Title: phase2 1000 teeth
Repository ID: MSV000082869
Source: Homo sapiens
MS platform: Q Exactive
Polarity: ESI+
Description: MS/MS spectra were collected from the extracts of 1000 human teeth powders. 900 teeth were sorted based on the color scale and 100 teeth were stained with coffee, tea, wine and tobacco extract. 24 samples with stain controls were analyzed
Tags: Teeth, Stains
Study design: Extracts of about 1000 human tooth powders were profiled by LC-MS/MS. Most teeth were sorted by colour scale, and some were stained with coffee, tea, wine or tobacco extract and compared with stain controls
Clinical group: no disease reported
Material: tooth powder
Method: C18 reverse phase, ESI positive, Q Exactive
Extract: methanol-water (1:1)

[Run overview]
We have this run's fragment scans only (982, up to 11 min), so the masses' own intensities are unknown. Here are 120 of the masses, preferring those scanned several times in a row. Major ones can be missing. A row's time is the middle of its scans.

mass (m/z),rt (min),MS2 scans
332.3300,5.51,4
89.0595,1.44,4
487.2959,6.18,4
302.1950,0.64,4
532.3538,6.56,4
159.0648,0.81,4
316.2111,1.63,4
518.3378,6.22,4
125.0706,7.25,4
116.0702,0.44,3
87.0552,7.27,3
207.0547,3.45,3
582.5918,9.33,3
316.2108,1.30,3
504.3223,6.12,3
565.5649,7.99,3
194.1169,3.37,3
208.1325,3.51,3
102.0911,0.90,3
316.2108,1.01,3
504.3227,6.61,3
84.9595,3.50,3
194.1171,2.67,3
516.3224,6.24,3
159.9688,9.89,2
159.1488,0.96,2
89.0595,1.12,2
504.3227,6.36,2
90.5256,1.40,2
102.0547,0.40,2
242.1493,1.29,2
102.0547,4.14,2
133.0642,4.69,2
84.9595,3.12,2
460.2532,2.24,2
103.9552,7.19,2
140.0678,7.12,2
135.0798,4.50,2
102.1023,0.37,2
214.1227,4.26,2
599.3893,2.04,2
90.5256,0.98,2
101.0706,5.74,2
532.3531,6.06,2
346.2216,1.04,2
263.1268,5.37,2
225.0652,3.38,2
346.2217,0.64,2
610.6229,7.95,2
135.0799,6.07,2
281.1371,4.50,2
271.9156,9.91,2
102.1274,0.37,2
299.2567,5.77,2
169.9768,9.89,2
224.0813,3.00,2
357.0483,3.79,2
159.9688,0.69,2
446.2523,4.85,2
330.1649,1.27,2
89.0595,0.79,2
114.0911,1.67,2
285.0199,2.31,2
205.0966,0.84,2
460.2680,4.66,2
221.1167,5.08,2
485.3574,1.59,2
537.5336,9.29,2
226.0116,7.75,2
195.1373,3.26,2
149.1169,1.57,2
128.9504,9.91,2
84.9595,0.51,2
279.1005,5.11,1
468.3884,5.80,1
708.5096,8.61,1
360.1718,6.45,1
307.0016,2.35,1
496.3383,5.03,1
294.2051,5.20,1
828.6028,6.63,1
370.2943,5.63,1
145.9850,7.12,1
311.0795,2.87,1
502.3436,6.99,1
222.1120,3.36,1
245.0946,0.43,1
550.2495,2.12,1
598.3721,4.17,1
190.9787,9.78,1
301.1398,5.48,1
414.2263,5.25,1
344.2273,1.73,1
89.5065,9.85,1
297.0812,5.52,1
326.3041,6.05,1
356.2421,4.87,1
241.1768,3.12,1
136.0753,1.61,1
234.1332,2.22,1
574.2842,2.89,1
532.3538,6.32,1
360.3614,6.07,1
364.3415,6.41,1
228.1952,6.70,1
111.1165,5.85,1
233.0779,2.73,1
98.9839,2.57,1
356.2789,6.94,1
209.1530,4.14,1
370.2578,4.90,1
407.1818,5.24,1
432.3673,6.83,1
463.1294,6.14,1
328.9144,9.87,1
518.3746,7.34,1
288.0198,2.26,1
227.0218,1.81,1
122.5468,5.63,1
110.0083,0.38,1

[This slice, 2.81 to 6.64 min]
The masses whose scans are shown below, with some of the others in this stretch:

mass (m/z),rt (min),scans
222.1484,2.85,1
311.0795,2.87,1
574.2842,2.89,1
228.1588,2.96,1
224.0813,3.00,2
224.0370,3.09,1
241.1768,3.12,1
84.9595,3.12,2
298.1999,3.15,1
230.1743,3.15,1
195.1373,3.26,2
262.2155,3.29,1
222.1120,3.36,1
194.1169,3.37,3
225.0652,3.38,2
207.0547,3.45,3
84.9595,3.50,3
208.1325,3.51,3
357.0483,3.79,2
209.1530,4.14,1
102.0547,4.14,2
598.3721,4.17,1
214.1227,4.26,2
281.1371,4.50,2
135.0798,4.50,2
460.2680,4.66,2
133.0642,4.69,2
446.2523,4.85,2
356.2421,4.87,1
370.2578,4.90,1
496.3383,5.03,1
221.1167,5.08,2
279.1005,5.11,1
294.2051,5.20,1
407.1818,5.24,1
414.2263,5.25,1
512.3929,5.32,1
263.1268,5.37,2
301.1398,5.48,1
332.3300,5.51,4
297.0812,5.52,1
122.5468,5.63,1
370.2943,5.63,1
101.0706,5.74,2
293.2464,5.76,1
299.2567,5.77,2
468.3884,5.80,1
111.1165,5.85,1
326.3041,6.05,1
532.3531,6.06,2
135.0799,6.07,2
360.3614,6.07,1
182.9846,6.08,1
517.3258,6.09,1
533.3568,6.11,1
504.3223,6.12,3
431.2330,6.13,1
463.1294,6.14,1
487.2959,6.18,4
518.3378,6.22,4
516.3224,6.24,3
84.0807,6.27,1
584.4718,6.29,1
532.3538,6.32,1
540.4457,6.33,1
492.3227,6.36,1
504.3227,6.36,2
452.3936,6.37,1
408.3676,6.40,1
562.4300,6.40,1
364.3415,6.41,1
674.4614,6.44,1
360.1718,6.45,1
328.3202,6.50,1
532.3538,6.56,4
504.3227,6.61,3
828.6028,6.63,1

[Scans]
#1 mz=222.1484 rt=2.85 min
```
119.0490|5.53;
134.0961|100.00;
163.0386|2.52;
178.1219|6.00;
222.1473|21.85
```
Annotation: The ion is C13H20NO2+. (p = 0.91).
Peak assignments: 222.1473 C13H20NO2+ (precursor) | 178.1219 C11H16NO+ loss of C2H4O | 134.0961 C9H12N+ loss of C4H8O2 | 119.0490 C8H7O+ loss of C5H13NO

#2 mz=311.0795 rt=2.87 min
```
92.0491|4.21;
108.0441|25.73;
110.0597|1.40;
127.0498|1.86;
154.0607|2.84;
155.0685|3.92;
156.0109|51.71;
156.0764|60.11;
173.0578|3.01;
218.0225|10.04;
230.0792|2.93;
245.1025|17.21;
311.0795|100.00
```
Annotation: Putatively Sulfadimethoxine (C12H14N4O4S, [M+H]+): c1(N)ccc(S(=O)(=O)Nc2cc(OC)nc(OC)n2)cc1. Compound class: Benzenoids > Benzene and substituted derivatives.
Peak assignments: 311.0795 C12H15N4O4S+ (precursor) | 245.1025 C12H13N4O2+ loss of H2O2S | 218.0225 C6H8N3O4S+ loss of C6H7N | 156.0764 C6H10N3O2+ loss of C6H5NO2S | 156.0109 C6H6NO2S+ loss of C6H9N3O2 | 154.0607 C6H8N3O2+ loss of C6H7NO2S | 127.0498 C5H7N2O2+ loss of C7H8N2O2S | 110.0597 C6H8NO+ | 108.0441 C6H6NO+ | 92.0491 C6H6N+

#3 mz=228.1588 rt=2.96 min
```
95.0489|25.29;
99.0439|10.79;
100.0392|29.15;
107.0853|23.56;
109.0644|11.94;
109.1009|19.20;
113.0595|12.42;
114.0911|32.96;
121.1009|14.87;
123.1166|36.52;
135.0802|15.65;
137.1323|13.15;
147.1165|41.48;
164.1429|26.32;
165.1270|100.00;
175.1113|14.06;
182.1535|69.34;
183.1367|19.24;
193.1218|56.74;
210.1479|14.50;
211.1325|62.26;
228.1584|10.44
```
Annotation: The ion is C12H22NO3+. (p = 1.00).
Peak assignments: 228.1584 C12H22NO3+ (precursor) | 211.1325 C12H19O3+ loss of NH3 | 210.1479 C12H20NO2+ loss of H2O | 193.1218 C12H17O2+ loss of H2O + NH3 | 183.1367 C11H19O2+ loss of CH3NO | 182.1535 C11H20NO+ loss of CH2O2 | 175.1113 C12H15O+ loss of 2 H2O + NH3 | 165.1270 C11H17O+ loss of CH5NO2 | 164.1429 C11H18N+ loss of CH2O2 + H2O | 147.1165 C11H15+ | 137.1323 C10H17+ loss of C2H5NO3 | 135.0802 C9H11O+ | 123.1166 C9H15+ loss of C3H7NO3 | 121.1009 C9H13+ loss of C3H9NO3 | 114.0911 C6H12NO+ loss of C6H10O2 | 113.0595 C6H9O2+ loss of C6H13NO | 109.1009 C8H13+ loss of C4H9NO3 | 109.0644 C7H9O+ loss of C5H13NO2 | 107.0853 C8H11+ loss of C4H11NO3 | 100.0392 C4H6NO2+ loss of C8H16O | 99.0439 C5H7O2+ loss of C7H15NO | 95.0489 C6H7O+ loss of C6H15NO2

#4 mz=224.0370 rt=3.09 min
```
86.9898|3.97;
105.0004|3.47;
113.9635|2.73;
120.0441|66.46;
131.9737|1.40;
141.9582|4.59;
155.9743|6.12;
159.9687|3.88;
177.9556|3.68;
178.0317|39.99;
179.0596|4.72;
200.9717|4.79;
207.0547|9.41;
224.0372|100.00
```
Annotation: Level 2: Dihydroaeruginoic acid | C10H9NO3S | [M+H]+ | C1(C(=O)O)CSC(c2ccccc2O)=N1. Class: Organic acids and derivatives > Carboxylic acids and derivatives.
Peak assignments: 224.0372 C10H10NO3S+ (precursor) | 178.0317 C9H8NOS+ loss of CH2O2 | 120.0441 C7H6NO+ loss of C3H4O2S | 105.0004 C3H5O2S+ loss of C7H5NO | 86.9898 C3H3OS+ loss of C7H7NO2

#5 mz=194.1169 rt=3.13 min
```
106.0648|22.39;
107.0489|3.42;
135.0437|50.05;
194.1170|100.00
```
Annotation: Likely formula C11H15NO2 ([M+H]+, ion C11H16NO2+). (p = 0.90).
Chance of each structure for C11H15NO2 [M+H]+: 2-phenyl-2-(propylamino)acetic acid, CCCNC(C(=O)O)c1ccccc1 0.30 | other 0.70
Peak assignments: 194.1170 C11H16NO2+ (precursor) | 135.0437 C8H7O2+ loss of C3H9N | 107.0489 C7H7O+ loss of C4H9NO | 106.0648 C7H8N+ loss of C4H8O2

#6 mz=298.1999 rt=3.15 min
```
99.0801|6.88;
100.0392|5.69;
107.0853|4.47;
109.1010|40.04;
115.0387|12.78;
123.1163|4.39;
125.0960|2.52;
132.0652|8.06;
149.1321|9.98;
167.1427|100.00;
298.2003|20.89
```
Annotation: Best ion formula, uncertain: C16H28NO4+. (p = 0.85).
Peak assignments: 298.2003 C16H28NO4+ (precursor) | 167.1427 C11H19O+ loss of C5H9NO3 | 149.1321 C11H17+ loss of C5H11NO4 | 132.0652 C5H10NO3+ loss of C11H18O | 123.1163 C9H15+ loss of C7H13NO4 | 115.0387 C5H7O3+ loss of C11H21NO | 109.1010 C8H13+ loss of C8H15NO4 | 107.0853 C8H11+ loss of C8H17NO4 | 100.0392 C4H6NO2+ loss of C12H22O2 | 99.0801 C6H11O+ loss of C10H17NO3

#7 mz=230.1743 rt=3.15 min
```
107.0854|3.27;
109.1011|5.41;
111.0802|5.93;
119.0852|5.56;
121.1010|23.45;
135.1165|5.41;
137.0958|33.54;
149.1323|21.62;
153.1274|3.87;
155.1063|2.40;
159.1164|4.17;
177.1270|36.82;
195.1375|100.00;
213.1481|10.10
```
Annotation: Likely formula C12H20O3 ([M+NH4]+, ion C12H24NO3+). (p = 0.97). Class: Lactones.
Peak assignments: 213.1481 C12H21O3+ loss of NH3 | 195.1375 C12H19O2+ loss of H2O + NH3 | 177.1270 C12H17O+ loss of 2 H2O + NH3 | 159.1164 C12H15+ | 149.1323 C11H17+ | 137.0958 C9H13O+ | 135.1165 C10H15+ | 121.1010 C9H13+ | 119.0852 C9H11+ | 111.0802 C7H11O+ loss of C5H13NO2 | 109.1011 C8H13+ loss of C4H11NO3

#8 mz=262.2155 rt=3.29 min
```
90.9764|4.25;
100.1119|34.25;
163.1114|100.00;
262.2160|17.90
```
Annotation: Likely formula C17H27NO ([M+H]+, ion C17H28NO+). (p = 0.99).
Chance of each structure for C17H27NO [M+H]+: 4-tert-butyl-2-[(cyclohexylamino)methyl]phenol, CC(C)(C)c1ccc(O)c(CNC2CCCCC2)c1 0.39 | Cc1cc(CNC2CCCCC2)c(O)c(C(C)C)c1 (in silico) 0.04 | other 0.57
Peak assignments: 262.2160 C17H28NO+ (precursor) | 163.1114 C11H15O+ loss of C6H13N | 100.1119 C6H14N+ loss of C11H14O

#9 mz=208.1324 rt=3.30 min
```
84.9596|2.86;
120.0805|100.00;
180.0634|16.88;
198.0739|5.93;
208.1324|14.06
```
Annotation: The ion is C12H18NO2+. (p = 0.99).
Peak assignments: 208.1324 C12H18NO2+ (precursor) | 120.0805 C8H10N+ loss of C4H8O2

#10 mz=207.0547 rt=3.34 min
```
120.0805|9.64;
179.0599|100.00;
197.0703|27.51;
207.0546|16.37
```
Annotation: Best structure, with high confidence: phenazine-1-carboxylic acid, O=C(O)c1cccc2nc3ccccc3nc12 (C13H8N2O2, [M+H-H2O]+). (p = 0.94).
Chance of each structure for C13H8N2O2 [M+H-H2O]+: phenazine-1-carboxylic acid, O=C(O)c1cccc2nc3ccccc3nc12 0.94 | other 0.06
Peak assignments: 207.0546 C13H7N2O+ (precursor) | 179.0599 C12H7N2+ loss of CO

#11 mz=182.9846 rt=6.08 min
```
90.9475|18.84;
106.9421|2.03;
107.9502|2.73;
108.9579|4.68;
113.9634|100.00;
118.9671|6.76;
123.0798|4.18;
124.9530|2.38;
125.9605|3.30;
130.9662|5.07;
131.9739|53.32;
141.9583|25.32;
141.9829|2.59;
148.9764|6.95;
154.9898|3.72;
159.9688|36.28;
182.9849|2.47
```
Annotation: Likely inorganic or metal-containing ion. (p = 0.80)

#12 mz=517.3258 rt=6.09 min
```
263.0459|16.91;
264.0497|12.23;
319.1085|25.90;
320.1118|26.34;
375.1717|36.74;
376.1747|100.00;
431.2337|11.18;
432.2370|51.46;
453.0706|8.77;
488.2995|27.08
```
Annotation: Best ion formula, uncertain: C29H45N2O6+. Another ion of the same compound would help confirm this. (p = 0.54).
Peak assignments: 488.2995 C28H42NO6+ loss of CH3N | 432.2370 C24H34NO6+ loss of C5H11N | 376.1747 C20H26NO6+ loss of C9H19N | 320.1118 C16H18NO6+ loss of C13H27N | 264.0497 C12H10NO6+

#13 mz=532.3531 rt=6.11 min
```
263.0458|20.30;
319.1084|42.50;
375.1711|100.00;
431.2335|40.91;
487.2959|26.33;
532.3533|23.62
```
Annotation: Best ion formula, uncertain: C24H54NO9S+. This scan alone may not settle the call.

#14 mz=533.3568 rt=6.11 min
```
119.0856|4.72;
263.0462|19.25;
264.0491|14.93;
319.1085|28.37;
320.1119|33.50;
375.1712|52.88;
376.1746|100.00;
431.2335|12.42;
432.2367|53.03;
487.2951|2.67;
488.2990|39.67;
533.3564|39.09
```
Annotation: Best ion formula, uncertain: C24H54NO9S+. The selected precursor is its M+1 isotope peak.

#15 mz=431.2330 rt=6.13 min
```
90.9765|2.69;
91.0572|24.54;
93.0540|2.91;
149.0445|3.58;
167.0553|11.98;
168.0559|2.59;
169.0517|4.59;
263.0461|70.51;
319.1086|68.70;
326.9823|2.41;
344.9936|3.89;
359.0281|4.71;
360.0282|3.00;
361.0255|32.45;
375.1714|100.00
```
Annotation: Best ion formula, uncertain: C25H36O4P+. (p = 0.51).
Chance of each structure for C25H35O4P [M+H]+: CC(C)(C)c1cc(C(C)(C)C)c(OP2(=O)OCc3ccccc3O2)c(C(C)(C)C)c1 (in silico) 0.06 | CCc1cc2c(c(C(C)(C)C)c1)OP(=O)(O)Oc1c(cc(CC)cc1C(C)(C)C)C2 0.06 | COc1cc(C(C)(C)C)c(OP2Oc3ccc(C(C)(C)C)cc3O2)c(C(C)(C)C)c1 0.03 | other 0.85
Peak assignments: 375.1714 C21H28O4P+ loss of C4H8 | 319.1086 C17H20O4P+ loss of C8H16 | 263.0461 C13H12O4P+ loss of C12H24

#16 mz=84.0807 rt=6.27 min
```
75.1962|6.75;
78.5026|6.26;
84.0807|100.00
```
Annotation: Best ion formula, uncertain: C5H10N+. This scan alone may not settle the call.

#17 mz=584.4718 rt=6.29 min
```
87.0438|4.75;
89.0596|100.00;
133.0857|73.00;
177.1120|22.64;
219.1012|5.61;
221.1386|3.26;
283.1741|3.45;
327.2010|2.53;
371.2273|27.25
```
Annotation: [M+NH4]+ of C30H62O9; a weak lead is CCCCCCCCCCCCCCOCCOCCOCCOCCOCCOCCOCCOCCO or something close to it. (p = 0.60).
Peak assignments: 371.2273 C16H35O9+ | 219.1012 C13H15O3+ | 177.1120 C8H17O4+ | 133.0857 C6H13O3+ | 89.0596 C4H9O2+ | 87.0438 C4H7O2+

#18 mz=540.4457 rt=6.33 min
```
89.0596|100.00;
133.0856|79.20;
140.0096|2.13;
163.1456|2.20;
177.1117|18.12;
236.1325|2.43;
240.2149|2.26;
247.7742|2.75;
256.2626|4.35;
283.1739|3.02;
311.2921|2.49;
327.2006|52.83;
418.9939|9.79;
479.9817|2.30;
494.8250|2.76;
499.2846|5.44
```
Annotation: [M+NH4]+ of C28H58O8; a weak lead is CCCCCCCCCCCCCCOCCOCCOCCOCCOCCOCCOCCO or something close to it. (p = 0.59). Class: Organooxygen compounds.
Peak assignments: 327.2006 C14H31O8+ | 256.2626 C16H34NO+

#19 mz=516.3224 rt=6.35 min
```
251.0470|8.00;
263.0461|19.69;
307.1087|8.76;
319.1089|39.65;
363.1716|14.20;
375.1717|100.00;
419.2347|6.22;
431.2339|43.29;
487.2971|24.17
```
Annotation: Ranked ion formulas (unconfirmed): C30H47NO4P+ 0.33. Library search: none.

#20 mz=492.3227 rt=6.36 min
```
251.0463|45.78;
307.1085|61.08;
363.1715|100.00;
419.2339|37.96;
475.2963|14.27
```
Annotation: Tentatively bis(2,4-ditert-butylphenyl) hydrogen phosphate, CC(C)(C)c1ccc(OP(=O)(O)Oc2ccc(C(C)(C)C)cc2C(C)(C)C)c(C(C)(C)C)c1 (C28H43O4P, [M+NH4]+). (p = 0.64). Class: Organic phosphoric acids and derivatives.
Chance of each structure for C28H43O4P [M+NH4]+: bis(2,4-ditert-butylphenyl) hydrogen phosphate, CC(C)(C)c1ccc(OP(=O)(O)Oc2ccc(C(C)(C)C)cc2C(C)(C)C)c(C(C)(C)C)c1 0.64 | bis(2,6-ditert-butylphenyl) hydrogen phosphate, CC(C)(C)c1cccc(C(C)(C)C)c1OP(=O)(O)Oc1c(C(C)(C)C)cccc1C(C)(C)C 0.04 | bis(3,5-ditert-butylphenyl) hydrogen phosphate, CC(C)(C)c1cc(OP(=O)(O)Oc2cc(C(C)(C)C)cc(C(C)(C)C)c2)cc(C(C)(C)C)c1 0.03 | other 0.29
Peak assignments: 475.2963 C28H44O4P+ loss of NH3 | 419.2339 C24H36O4P+ loss of C4H11N | 363.1715 C20H28O4P+ loss of C8H19N | 307.1085 C16H20O4P+ loss of C12H27N | 251.0463 C12H12O4P+

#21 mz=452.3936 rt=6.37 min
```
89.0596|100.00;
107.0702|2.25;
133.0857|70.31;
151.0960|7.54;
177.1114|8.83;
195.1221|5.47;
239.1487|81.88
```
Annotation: Likely CCCCCCCCCCCCCCOCCOCCOCCOCCOCCO or a close isomer (C24H50O6, [M+NH4]+). (p = 0.75). Class: Organooxygen compounds.
Peak assignments: 239.1487 C10H23O6+ | 195.1221 C8H19O5+ | 151.0960 C6H15O4+

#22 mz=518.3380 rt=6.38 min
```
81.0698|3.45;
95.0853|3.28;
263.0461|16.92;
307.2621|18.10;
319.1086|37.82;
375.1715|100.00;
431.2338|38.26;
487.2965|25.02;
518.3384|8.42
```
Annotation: Losses from the precursor: CH5N to 487.2965. Ranked ion formulas (unconfirmed): C30H49NO4P+ 0.34. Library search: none.

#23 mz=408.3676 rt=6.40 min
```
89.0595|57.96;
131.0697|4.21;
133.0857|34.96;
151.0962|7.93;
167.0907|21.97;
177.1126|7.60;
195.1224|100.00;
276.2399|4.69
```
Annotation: [M+NH4]+ of C22H46O5; a weak lead is 2-[2-[2-(2-tetradecoxyethoxy)ethoxy]ethoxy]ethanol, CCCCCCCCCCCCCCOCCOCCOCCOCCO or something close to it. (p = 0.54). Class: Organooxygen compounds. This scan alone may not settle the call.
Peak assignments: 195.1224 C8H19O5+ | 167.0907 C6H15O5+ | 151.0962 C6H15O4+ | 131.0697 C6H11O3+

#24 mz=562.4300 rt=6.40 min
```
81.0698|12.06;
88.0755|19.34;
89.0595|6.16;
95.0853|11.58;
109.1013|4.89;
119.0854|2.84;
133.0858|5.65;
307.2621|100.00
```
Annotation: [M+NH4]+ of C30H56O8; a weak lead is CCCCCC=CCC=CCCCCCCCC(=O)OCCOCCOCCOCCOCCOCCO or something close to it. (p = 0.64). Class: Fatty Acyls.
Peak assignments: 307.2621 C20H35O2+ | 109.1013 C8H13+ | 95.0853 C7H11+ | 81.0698 C6H9+

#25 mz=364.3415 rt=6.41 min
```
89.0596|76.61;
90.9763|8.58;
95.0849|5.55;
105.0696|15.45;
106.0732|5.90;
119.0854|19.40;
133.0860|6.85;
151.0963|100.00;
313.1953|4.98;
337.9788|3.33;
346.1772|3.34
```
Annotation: Likely formula C20H42O4 ([M+NH4]+, ion C20H46NO4+). (p = 0.77).
Chance of each structure for C20H42O4 [M+NH4]+: 2-[2-(2-tetradecoxyethoxy)ethoxy]ethanol, CCCCCCCCCCCCCCOCCOCCOCCO 0.51 | 2-[2-(2-tetradecan-2-yloxyethoxy)ethoxy]ethanol, CCCCCCCCCCCCC(C)OCCOCCOCCO 0.05 | other 0.44
Peak assignments: 151.0963 C6H15O4+ | 119.0854 C9H11+ | 105.0696 C8H9+ | 95.0849 C7H11+

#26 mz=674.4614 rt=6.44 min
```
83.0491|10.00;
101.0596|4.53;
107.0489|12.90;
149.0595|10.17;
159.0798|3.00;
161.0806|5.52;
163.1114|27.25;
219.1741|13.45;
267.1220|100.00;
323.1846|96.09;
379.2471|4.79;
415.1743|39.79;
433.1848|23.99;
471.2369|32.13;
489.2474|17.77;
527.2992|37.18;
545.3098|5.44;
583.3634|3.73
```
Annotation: Likely CC(C)(C)c1cc(CCC(=O)OCC(CO)(CO)COC(=O)CCc2cc(C(C)(C)C)c(O)c(C(C)(C)C)c2)cc(C(C)(C)C)c1O (C39H60O8, [M+NH4]+). (p = 0.77). Class: Benzene and substituted derivatives.
Chance of each structure for C39H60O8 [M+NH4]+: CC(C)(C)c1cc(CCC(=O)OCC(CO)(CO)COC(=O)CCc2cc(C(C)(C)C)c(O)c(C(C)(C)C)c2)cc(C(C)(C)C)c1O 0.77 | other 0.23
Peak assignments: 545.3098 C31H45O8+ loss of C8H19N | 489.2474 C27H37O8+ loss of C12H27N | 433.1848 C23H29O8+ | 379.2471 C22H35O5+ | 323.1846 C18H27O5+ | 267.1220 C14H19O5+ | 219.1741 C15H23O+ | 163.1114 C11H15O+ | 161.0806 C7H13O4+ | 149.0595 C9H9O2+ | 107.0489 C7H7O+ hydroxybenzyl | 101.0596 C5H9O2+ | 83.0491 C5H7O+

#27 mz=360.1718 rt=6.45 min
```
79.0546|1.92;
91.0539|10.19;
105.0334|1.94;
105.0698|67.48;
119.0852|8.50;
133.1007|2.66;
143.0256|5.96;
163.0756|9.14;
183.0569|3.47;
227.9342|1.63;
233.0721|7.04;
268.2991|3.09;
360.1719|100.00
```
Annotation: Ranked ion formulas (unconfirmed): C20H27NO3P+ 0.61; C21H27ClNO2+ 0.36. If right, neutral C20H26NO3P, [M+H]+. If C20H27NO3P+: peaks explained: 119.0852 C9H11+, 105.0698 C8H9+, 91.0539 C7H7+. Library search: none.

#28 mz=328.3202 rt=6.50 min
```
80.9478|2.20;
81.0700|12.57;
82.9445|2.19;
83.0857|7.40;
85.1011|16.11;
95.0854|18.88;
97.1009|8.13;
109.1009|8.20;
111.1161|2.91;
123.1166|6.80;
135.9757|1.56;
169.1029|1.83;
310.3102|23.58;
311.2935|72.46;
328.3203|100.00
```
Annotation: Likely NAE 18:0, CCCCCCCCCCCCCCCCCC(=O)NCCO or a close isomer (C20H41NO2, [M+H]+). (p = 0.82). Class: Organonitrogen compounds.
Peak assignments: 328.3203 C20H42NO2+ (precursor) | 311.2935 C20H39O2+ loss of NH3 | 310.3102 C20H40NO+ loss of H2O | 123.1166 C9H15+ | 111.1161 C8H15+ | 109.1009 C8H13+ | 97.1009 C7H13+ | 95.0854 C7H11+ | 85.1011 C6H13+ | 83.0857 C6H11+ | 81.0700 C6H9+

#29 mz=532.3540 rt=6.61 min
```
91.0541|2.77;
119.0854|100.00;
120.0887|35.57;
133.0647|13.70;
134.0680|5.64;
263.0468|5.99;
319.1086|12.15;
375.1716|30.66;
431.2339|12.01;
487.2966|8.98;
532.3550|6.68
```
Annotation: Best ion formula, uncertain: C31H48NO6+. The selected precursor is its M+2 isotope peak. (p = 0.54)

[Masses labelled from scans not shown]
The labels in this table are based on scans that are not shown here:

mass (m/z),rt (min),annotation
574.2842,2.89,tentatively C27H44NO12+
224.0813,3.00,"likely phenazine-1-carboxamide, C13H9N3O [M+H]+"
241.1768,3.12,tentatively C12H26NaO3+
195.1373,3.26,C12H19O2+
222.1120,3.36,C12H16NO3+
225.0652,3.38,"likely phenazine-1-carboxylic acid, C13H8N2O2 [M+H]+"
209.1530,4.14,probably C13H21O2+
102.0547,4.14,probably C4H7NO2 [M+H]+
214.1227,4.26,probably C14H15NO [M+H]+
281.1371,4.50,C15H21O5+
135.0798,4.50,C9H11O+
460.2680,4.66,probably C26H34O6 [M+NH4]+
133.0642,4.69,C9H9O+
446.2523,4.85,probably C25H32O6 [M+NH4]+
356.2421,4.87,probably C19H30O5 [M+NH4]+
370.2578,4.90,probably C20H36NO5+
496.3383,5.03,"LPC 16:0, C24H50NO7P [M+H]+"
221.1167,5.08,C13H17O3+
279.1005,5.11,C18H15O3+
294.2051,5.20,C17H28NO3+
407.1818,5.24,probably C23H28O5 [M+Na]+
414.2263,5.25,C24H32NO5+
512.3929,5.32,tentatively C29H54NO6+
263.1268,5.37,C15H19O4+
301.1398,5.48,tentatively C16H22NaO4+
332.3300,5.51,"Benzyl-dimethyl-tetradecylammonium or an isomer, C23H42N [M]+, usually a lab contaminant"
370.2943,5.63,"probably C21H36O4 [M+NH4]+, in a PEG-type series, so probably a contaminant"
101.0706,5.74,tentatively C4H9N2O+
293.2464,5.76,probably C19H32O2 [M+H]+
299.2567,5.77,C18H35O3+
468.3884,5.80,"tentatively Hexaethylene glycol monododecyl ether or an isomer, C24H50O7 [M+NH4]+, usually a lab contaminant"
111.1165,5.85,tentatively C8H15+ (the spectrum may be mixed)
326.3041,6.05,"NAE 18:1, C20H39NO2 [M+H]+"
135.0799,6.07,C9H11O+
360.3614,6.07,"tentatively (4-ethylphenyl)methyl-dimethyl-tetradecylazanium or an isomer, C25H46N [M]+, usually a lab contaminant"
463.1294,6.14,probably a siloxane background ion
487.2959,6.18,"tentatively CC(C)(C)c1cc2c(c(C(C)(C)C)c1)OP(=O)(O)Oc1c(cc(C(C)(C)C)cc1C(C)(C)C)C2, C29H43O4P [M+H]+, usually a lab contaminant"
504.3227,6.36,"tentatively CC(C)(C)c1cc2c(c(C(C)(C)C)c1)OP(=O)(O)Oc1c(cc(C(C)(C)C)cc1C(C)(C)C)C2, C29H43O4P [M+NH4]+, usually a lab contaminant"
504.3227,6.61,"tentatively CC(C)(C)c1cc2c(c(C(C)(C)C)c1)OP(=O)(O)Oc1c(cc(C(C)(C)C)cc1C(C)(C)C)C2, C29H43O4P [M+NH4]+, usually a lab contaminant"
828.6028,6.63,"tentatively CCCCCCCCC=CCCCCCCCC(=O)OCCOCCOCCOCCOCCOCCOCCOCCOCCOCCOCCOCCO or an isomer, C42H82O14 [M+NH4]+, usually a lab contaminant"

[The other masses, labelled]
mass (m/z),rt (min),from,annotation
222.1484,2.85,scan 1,C13H20NO2+
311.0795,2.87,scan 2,"putatively Sulfadimethoxine, C12H14N4O4S [M+H]+, often an added standard"
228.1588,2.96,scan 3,C12H22NO3+
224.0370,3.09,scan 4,"putatively Dihydroaeruginoic acid, C10H9NO3S [M+H]+"
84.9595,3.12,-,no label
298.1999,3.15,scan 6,tentatively C16H28NO4+
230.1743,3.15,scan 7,probably C12H20O3 [M+NH4]+
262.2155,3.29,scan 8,probably C17H27NO [M+H]+
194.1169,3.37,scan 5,probably C11H15NO2 [M+H]+
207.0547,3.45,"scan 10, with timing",probably [M+H-H2O]+ of the molecule that gives 225.0652 (likely phenazine-1-carboxylic acid)
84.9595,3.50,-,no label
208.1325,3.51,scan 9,C12H18NO2+
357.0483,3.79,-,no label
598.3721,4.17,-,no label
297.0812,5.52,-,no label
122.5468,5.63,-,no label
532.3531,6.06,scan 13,tentatively C24H54NO9S+
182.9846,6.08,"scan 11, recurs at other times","probably an inorganic or metal-containing ion (perhaps background, or a peak's tail)"
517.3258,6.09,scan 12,tentatively C29H45N2O6+
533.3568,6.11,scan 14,perhaps an isotope peak of C24H54NO9S+
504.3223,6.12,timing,"probably [M+NH4]+ of the molecule that gives 487.2959 (C29H43O4P), usually a lab contaminant"
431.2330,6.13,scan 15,tentatively C25H36O4P+
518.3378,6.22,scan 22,no label
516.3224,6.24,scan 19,no label
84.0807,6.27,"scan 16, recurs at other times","tentatively C5H10N+ (perhaps background, or a peak's tail)"
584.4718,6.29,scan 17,"tentatively CCCCCCCCCCCCCCOCCOCCOCCOCCOCCOCCOCCOCCO or an isomer, C30H62O9 [M+NH4]+, usually a lab contaminant"
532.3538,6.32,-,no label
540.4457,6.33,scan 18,"tentatively CCCCCCCCCCCCCCOCCOCCOCCOCCOCCOCCOCCO or an isomer, C28H58O8 [M+NH4]+, usually a lab contaminant"
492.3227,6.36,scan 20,"tentatively bis(2,4-ditert-butylphenyl) hydrogen phosphate, C28H43O4P [M+NH4]+, usually a lab contaminant"
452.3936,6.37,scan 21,"likely CCCCCCCCCCCCCCOCCOCCOCCOCCOCCO or an isomer, C24H50O6 [M+NH4]+, usually a lab contaminant"
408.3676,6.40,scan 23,"tentatively 2-[2-[2-(2-tetradecoxyethoxy)ethoxy]ethoxy]ethanol or an isomer, C22H46O5 [M+NH4]+, usually a lab contaminant"
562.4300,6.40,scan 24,"tentatively CCCCCC=CCC=CCCCCCCCC(=O)OCCOCCOCCOCCOCCOCCO or an isomer, C30H56O8 [M+NH4]+, usually a lab contaminant"
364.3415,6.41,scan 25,"probably C20H42O4 [M+NH4]+, in a PEG-type series, so probably a contaminant"
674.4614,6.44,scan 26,"likely CC(C)(C)c1cc(CCC(=O)OCC(CO)(CO)COC(=O)CCc2cc(C(C)(C)C)c(O)c(C(C)(C)C)c2)cc(C(C)(C)C)c1O, C39H60O8 [M+NH4]+, usually a lab contaminant"
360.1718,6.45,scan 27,no label
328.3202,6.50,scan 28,"likely NAE 18:0 or an isomer, C20H41NO2 [M+H]+"
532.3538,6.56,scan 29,perhaps an isotope peak of C31H48NO6+

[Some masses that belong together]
- At 3.38 min, 2 masses probably come from one molecule, likely phenazine-1-carboxylic acid (C13H8N2O2): 225.0652 [M+H]+ and 207.0547 [M+H-H2O]+.
- At 6.18 min, 2 masses probably come from one molecule, tentatively CC(C)(C)c1cc2c(c(C(C)(C)C)c1)OP(=O)(O)Oc1c(cc(C(C)(C)C)cc1C(C)(C)C)C2 (C29H43O4P), usually a lab contaminant: 487.2959 [M+H]+ and 504.3223 [M+NH4]+.